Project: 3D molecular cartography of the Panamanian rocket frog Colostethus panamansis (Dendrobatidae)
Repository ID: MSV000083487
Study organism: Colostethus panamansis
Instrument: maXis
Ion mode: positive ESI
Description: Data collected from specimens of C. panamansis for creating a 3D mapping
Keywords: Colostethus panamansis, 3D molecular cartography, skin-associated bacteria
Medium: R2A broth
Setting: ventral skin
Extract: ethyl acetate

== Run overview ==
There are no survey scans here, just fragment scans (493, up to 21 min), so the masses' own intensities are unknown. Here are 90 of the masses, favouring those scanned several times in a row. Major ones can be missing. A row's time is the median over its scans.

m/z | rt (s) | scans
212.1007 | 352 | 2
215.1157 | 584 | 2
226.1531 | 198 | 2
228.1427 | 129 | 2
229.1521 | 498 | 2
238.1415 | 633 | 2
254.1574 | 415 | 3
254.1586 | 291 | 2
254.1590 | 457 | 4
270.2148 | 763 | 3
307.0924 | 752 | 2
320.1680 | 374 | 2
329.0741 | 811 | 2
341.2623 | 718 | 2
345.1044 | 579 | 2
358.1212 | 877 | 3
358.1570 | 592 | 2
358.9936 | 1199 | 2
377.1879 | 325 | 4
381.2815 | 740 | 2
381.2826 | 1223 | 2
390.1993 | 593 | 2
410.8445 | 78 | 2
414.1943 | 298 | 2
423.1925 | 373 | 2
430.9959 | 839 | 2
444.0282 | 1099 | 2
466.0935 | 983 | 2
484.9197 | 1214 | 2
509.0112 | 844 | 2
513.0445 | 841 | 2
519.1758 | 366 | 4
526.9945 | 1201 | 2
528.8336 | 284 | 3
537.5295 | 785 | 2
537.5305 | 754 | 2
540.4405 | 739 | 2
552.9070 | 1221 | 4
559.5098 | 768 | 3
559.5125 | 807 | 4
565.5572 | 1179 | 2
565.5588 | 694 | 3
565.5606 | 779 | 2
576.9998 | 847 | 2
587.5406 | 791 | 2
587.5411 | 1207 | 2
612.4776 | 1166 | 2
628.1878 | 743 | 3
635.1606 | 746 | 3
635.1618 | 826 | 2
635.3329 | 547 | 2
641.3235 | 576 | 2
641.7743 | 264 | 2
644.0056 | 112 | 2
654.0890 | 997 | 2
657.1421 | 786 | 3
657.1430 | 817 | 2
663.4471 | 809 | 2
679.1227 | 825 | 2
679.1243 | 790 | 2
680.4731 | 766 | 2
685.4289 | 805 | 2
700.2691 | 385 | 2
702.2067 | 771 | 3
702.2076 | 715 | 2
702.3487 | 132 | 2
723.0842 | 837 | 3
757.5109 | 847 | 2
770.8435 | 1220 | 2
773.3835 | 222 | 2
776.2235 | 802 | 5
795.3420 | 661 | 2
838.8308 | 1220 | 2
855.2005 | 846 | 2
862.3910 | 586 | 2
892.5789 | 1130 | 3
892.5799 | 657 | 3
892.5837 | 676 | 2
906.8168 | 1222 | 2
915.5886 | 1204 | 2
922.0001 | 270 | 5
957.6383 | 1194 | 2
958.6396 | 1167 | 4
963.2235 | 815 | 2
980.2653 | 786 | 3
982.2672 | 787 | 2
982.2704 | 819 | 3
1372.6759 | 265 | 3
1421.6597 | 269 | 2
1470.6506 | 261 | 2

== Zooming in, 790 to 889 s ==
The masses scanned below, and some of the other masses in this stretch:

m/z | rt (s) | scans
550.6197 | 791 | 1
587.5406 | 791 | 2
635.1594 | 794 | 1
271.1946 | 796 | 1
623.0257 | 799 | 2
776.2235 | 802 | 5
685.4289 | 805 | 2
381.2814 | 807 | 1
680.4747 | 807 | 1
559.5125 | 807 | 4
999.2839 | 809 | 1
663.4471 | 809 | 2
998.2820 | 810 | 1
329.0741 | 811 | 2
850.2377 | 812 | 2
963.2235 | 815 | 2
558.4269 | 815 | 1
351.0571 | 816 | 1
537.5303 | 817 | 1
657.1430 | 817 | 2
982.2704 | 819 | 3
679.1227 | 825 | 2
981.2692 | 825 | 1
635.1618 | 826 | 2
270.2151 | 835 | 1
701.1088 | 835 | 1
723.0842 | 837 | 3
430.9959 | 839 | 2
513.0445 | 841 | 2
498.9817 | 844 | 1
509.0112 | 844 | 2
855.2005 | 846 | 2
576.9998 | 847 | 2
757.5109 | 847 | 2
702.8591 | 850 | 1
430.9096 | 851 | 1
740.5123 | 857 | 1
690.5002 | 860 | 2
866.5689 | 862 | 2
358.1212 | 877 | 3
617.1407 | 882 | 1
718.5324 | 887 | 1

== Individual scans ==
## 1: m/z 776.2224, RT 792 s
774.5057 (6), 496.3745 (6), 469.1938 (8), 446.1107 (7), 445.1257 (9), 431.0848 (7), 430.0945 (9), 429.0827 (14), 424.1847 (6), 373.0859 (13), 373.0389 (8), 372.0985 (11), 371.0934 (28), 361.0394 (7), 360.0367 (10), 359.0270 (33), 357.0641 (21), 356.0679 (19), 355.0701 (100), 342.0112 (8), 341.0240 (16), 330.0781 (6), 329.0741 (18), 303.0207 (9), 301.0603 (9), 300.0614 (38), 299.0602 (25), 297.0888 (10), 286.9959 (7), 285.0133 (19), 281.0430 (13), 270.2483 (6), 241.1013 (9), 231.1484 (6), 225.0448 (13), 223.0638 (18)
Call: Likely siloxane background ion. This scan alone may not settle the call. (p = 0.93)

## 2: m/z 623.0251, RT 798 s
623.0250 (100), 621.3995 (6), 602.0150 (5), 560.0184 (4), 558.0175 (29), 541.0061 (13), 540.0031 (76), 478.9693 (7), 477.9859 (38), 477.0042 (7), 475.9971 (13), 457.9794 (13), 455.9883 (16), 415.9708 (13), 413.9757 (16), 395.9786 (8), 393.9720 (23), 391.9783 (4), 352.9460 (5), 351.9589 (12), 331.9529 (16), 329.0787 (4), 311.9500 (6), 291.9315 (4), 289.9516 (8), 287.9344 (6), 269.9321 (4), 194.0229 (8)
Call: Likely inorganic or metal-containing ion. This scan alone may not settle the call. (p = 0.78)

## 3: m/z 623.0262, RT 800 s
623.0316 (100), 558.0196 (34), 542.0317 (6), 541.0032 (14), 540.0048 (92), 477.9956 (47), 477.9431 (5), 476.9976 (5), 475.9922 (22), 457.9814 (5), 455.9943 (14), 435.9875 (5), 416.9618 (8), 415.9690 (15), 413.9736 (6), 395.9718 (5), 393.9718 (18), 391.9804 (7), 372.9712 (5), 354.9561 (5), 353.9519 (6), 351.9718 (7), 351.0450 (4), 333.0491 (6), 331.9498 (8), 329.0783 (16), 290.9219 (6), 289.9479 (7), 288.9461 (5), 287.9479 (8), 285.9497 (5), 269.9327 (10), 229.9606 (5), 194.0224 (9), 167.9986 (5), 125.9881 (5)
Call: Likely inorganic or metal-containing ion. (p = 0.80)

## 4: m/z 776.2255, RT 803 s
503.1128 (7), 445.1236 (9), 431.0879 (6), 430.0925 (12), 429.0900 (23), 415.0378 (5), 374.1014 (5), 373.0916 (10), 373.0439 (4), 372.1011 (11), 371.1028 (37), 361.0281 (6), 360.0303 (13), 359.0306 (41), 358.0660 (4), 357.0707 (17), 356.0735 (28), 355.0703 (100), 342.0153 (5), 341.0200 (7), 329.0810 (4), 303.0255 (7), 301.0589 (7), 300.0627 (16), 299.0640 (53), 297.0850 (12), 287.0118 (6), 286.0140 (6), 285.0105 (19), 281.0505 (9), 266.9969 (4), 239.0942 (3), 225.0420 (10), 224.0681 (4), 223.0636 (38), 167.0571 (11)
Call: Likely siloxane background ion. (p = 0.95)

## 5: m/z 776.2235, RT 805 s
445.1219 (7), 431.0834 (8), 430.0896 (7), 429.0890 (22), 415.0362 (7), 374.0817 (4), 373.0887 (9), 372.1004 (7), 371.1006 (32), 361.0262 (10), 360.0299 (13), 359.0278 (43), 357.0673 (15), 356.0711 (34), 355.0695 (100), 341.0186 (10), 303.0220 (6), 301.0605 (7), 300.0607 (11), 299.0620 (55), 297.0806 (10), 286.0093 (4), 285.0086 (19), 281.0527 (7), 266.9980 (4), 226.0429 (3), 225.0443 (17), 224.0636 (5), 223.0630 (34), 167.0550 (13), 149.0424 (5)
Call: Likely siloxane background ion. (p = 0.95)

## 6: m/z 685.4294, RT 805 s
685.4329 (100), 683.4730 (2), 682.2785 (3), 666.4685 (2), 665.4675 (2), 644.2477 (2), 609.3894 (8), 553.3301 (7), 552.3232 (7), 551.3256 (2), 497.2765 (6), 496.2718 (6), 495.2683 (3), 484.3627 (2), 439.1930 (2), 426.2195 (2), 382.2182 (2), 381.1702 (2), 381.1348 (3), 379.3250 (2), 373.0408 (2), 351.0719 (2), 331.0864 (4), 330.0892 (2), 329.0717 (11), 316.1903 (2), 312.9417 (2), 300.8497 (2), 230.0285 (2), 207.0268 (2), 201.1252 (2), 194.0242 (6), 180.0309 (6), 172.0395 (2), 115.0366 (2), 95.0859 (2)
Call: Best ion formula, uncertain: C42H63NaO4P+. This ion alone may not settle the call.

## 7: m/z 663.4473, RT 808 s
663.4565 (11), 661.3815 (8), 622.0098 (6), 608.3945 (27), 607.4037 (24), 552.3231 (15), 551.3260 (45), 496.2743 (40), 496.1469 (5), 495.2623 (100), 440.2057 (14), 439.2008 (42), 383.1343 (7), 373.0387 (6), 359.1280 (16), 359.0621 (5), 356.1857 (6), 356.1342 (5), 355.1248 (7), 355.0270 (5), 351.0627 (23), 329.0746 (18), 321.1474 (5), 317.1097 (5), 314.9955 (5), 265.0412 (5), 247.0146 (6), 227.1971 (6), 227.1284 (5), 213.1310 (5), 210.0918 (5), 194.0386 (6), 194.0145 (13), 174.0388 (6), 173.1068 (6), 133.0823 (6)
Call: Best ion formula, uncertain: C42H64O4P+. This scan alone may not settle the call. (p = 0.59).
Peak assignments:
- 663.4565 C42H64O4P+ precursor
- 551.3260 C34H48O4P+
- 495.2623 C30H40O4P+
- 439.2008 C26H32O4P+
- 247.0146 C12H8O4P+
Structure candidates for C42H63O4P [M+H]+, most likely first:
- Tris(2,4-di-tert-butylphenyl)phosphate, CC(C)(C)c1ccc(OP(=O)(Oc2ccc(C(C)(C)C)cc2C(C)(C)C)Oc2ccc(C(C)(C)C)cc2C(C)(C)C)c(C(C)(C)C)c1, p=23%
- none of these, p=77%

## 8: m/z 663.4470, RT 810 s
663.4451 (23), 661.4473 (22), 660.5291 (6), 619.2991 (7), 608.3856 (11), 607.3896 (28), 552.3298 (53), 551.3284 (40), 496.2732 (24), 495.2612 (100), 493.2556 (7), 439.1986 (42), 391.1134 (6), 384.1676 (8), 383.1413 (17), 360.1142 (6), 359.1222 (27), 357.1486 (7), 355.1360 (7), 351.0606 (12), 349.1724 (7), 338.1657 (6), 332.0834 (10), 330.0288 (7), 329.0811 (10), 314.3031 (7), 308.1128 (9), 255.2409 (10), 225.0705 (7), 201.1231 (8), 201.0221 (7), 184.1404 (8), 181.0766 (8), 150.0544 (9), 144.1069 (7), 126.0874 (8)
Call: Tentatively Tris(2,4-di-tert-butylphenyl)phosphate, CC(C)(C)c1ccc(OP(=O)(Oc2ccc(C(C)(C)C)cc2C(C)(C)C)Oc2ccc(C(C)(C)C)cc2C(C)(C)C)c(C(C)(C)C)c1 or a related isomer (C42H63O4P, [M+H]+). This scan alone may not settle the call. (p = 0.63).
Peak assignments:
- 607.3896 C38H56O4P+
- 551.3284 C34H48O4P+
- 495.2612 C30H40O4P+
- 493.2556 C30H38O4P+
- 439.1986 C26H32O4P+
- 383.1413 C22H24O4P+
Structure candidates for C42H63O4P [M+H]+, most likely first:
- Tris(2,4-di-tert-butylphenyl)phosphate, CC(C)(C)c1ccc(OP(=O)(Oc2ccc(C(C)(C)C)cc2C(C)(C)C)Oc2ccc(C(C)(C)C)cc2C(C)(C)C)c(C(C)(C)C)c1, p=32%
- tris(2,3-ditert-butylphenyl) phosphate, CC(C)(C)c1cccc(OP(=O)(Oc2cccc(C(C)(C)C)c2C(C)(C)C)Oc2cccc(C(C)(C)C)c2C(C)(C)C)c1C(C)(C)C, p=3%
- none of these, p=65%

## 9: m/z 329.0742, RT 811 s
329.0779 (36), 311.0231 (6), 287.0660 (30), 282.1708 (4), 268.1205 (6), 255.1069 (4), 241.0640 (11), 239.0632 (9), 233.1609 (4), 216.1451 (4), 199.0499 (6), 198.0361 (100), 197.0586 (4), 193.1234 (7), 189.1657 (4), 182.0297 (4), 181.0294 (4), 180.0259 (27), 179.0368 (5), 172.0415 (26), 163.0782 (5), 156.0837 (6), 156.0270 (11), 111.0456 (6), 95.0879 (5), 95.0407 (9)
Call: Precursor loses C2H2O to 287.0660. Ranked ion formulas (unconfirmed): C14H12F3N2O4+ 0.16.

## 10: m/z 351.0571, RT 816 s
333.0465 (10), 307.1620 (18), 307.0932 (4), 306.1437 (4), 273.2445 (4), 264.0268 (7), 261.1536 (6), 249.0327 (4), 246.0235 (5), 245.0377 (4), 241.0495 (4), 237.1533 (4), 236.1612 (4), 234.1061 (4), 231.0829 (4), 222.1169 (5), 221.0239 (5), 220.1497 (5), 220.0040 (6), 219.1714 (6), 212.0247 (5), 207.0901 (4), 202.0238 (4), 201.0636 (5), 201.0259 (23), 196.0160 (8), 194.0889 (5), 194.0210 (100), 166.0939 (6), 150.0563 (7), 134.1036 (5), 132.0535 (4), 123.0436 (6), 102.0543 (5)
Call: Fragments with one fitting formula: 102.0543 C4H8NO2+. Ranked ion formulas (unconfirmed): C11H16N2O9P+ 0.21.

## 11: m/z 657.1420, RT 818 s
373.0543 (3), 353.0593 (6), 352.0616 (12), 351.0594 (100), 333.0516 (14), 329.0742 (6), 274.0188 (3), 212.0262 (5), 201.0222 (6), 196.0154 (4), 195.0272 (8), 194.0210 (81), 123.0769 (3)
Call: Ranked ion formulas (unconfirmed): C29H30NaO16+ 0.13.

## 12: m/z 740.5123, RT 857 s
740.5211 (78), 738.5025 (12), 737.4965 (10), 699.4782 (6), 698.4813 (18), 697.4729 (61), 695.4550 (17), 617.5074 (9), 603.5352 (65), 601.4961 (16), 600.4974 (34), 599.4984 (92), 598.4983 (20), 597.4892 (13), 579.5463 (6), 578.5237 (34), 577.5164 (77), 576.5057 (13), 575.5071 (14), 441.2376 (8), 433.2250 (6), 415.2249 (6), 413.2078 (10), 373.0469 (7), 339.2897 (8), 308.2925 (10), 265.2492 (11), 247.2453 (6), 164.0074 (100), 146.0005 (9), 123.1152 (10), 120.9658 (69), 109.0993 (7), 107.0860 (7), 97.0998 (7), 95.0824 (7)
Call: Precursor loses C2H7N to 695.4550, C2H8NO4P to 599.4984. Fragments with one fitting formula: 97.0998 C7H13+.

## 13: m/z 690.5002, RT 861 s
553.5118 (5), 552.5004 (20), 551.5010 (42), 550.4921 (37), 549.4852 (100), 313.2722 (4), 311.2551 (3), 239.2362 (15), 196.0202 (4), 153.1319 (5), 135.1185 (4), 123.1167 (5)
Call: Likely formula C37H72NO8P ([M+H]+, ion C37H73NO8P+). (p = 0.92). Class: Glycerophospholipids.
Peak assignments:
- 552.5004 C34H66NO4+
- 550.4921 C31H69NO4P+
- 549.4852 C35H65O4+
- 313.2722 C19H37O3+
- 239.2362 C16H31O+
- 123.1167 C9H15+

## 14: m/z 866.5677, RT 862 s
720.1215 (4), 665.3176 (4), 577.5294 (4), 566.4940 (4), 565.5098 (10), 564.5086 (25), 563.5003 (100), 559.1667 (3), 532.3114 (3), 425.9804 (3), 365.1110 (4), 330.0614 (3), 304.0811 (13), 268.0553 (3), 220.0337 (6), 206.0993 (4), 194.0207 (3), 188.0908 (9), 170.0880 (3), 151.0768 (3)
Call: Best ion formula, uncertain: C44H85NO13P+. (p = 0.66).
Peak assignments:
- 564.5086 C32H71NO4P+
- 188.0908 C8H14NO4+

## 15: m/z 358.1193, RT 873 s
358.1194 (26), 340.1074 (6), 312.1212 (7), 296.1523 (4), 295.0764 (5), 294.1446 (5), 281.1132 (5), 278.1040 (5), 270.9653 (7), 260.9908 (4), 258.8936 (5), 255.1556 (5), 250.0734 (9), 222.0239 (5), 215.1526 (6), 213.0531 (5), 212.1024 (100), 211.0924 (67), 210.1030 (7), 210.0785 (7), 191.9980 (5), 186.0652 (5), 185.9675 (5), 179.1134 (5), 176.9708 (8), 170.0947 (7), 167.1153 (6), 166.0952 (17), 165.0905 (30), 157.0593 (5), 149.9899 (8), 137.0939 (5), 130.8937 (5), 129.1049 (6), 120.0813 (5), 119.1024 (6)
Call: No annotation.

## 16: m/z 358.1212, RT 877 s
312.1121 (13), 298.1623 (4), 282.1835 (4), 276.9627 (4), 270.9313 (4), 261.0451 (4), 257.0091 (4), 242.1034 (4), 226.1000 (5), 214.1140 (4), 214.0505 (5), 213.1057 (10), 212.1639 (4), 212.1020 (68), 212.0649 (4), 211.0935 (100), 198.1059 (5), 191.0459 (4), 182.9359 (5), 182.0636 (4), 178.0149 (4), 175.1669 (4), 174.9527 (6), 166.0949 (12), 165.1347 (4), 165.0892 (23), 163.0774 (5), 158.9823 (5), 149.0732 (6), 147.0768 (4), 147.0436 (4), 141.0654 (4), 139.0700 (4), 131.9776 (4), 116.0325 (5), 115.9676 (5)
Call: Ranked ion formulas (unconfirmed): C18H17FN3O4+ 0.53. If right, neutral C18H16FN3O4, [M+H]+. If C18H17FN3O4+: fragments: 312.1121 C17H15FN3O2+, 212.0649 C8H10N3O4+, 211.0935 C15H12F+, 158.9823 C4FN2O4+, 149.0732 C5H10FN2O2+, 116.0325 C4H6NO3+.

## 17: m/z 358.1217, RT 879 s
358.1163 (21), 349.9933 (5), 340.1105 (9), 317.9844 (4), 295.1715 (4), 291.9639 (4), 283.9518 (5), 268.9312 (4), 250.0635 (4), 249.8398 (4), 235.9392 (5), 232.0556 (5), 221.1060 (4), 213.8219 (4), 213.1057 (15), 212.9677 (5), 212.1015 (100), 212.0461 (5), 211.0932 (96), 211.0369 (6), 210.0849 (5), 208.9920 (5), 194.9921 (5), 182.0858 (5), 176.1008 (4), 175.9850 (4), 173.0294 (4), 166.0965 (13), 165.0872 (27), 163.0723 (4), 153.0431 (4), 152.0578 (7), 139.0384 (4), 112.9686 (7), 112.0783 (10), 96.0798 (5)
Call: Ranked ion formulas (unconfirmed): C12H21N3NaO8+ 0.32; C14H20N3O8+ 0.13.

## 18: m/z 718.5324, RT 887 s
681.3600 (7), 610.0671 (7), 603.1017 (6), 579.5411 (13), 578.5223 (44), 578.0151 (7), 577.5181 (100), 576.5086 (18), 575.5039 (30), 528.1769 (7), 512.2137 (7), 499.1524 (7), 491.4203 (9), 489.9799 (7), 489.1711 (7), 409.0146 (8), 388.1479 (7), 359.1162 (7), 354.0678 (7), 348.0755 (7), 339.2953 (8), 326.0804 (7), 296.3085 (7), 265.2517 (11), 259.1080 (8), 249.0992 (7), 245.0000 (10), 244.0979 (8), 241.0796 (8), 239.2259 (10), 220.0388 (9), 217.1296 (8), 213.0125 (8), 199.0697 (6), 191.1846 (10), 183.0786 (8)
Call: Likely formula C39H76NO8P ([M+H]+, ion C39H77NO8P+). (p = 0.74).
Peak assignments:
- 579.5411 C37H71O4+
- 577.5181 C37H69O4+
- 576.5086 C33H71NO4P+
- 575.5039 C37H67O4+
- 491.4203 C28H60O4P+
- 265.2517 C18H33O+
- 259.1080 C12H20O4P+
- 244.0979 C14H14NO3+

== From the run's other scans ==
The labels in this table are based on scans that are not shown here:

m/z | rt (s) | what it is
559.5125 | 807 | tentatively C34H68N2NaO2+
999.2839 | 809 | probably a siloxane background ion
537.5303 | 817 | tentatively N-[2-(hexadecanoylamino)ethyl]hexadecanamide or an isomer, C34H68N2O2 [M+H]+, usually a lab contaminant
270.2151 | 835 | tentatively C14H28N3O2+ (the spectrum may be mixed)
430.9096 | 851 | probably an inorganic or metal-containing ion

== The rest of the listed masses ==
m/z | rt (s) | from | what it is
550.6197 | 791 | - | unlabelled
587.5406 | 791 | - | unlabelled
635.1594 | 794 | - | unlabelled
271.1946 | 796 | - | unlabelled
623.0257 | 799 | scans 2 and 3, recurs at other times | probably an inorganic or metal-containing ion (perhaps background, or a peak's tail)
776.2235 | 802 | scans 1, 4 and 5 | probably a siloxane background ion
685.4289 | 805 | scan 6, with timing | probably [M+Na]+ of the molecule that gives 663.4471 (tentatively Tris(2,4-di-tert-butylphenyl)phosphate or an isomer), usually a lab contaminant
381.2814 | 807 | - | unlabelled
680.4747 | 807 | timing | probably [M+NH4]+ of the molecule that gives 663.4471 (tentatively Tris(2,4-di-tert-butylphenyl)phosphate or an isomer), usually a lab contaminant
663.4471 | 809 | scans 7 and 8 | tentatively Tris(2,4-di-tert-butylphenyl)phosphate or an isomer, C42H63O4P [M+H]+, usually a lab contaminant
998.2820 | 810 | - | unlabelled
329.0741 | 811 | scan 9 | unlabelled
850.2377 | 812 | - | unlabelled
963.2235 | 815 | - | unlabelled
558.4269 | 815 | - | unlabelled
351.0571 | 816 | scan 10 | unlabelled
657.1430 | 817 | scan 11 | unlabelled
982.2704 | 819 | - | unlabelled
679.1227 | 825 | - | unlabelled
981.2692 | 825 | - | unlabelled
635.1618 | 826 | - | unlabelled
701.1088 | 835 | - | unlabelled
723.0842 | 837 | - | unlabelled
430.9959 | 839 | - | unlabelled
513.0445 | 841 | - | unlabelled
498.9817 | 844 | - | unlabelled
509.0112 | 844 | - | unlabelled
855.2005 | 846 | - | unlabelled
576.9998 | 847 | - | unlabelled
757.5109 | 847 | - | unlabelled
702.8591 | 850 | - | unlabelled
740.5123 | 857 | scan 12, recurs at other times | unlabelled (perhaps background, or a peak's tail)
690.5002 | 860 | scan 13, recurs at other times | probably C37H72NO8P [M+H]+ (perhaps background, or a peak's tail)
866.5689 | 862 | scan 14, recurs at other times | tentatively C44H85NO13P+ (perhaps background, or a peak's tail)
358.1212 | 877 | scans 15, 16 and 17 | unlabelled
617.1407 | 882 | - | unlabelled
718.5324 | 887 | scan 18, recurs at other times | probably C39H76NO8P [M+H]+ (perhaps background, or a peak's tail)

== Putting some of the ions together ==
- At 809 s, 3 masses probably come from one molecule, tentatively Tris(2,4-di-tert-butylphenyl)phosphate or an isomer (C42H63O4P), usually a lab contaminant: 663.4471 [M+H]+, 685.4289 [M+Na]+ and 680.4747 [M+NH4]+.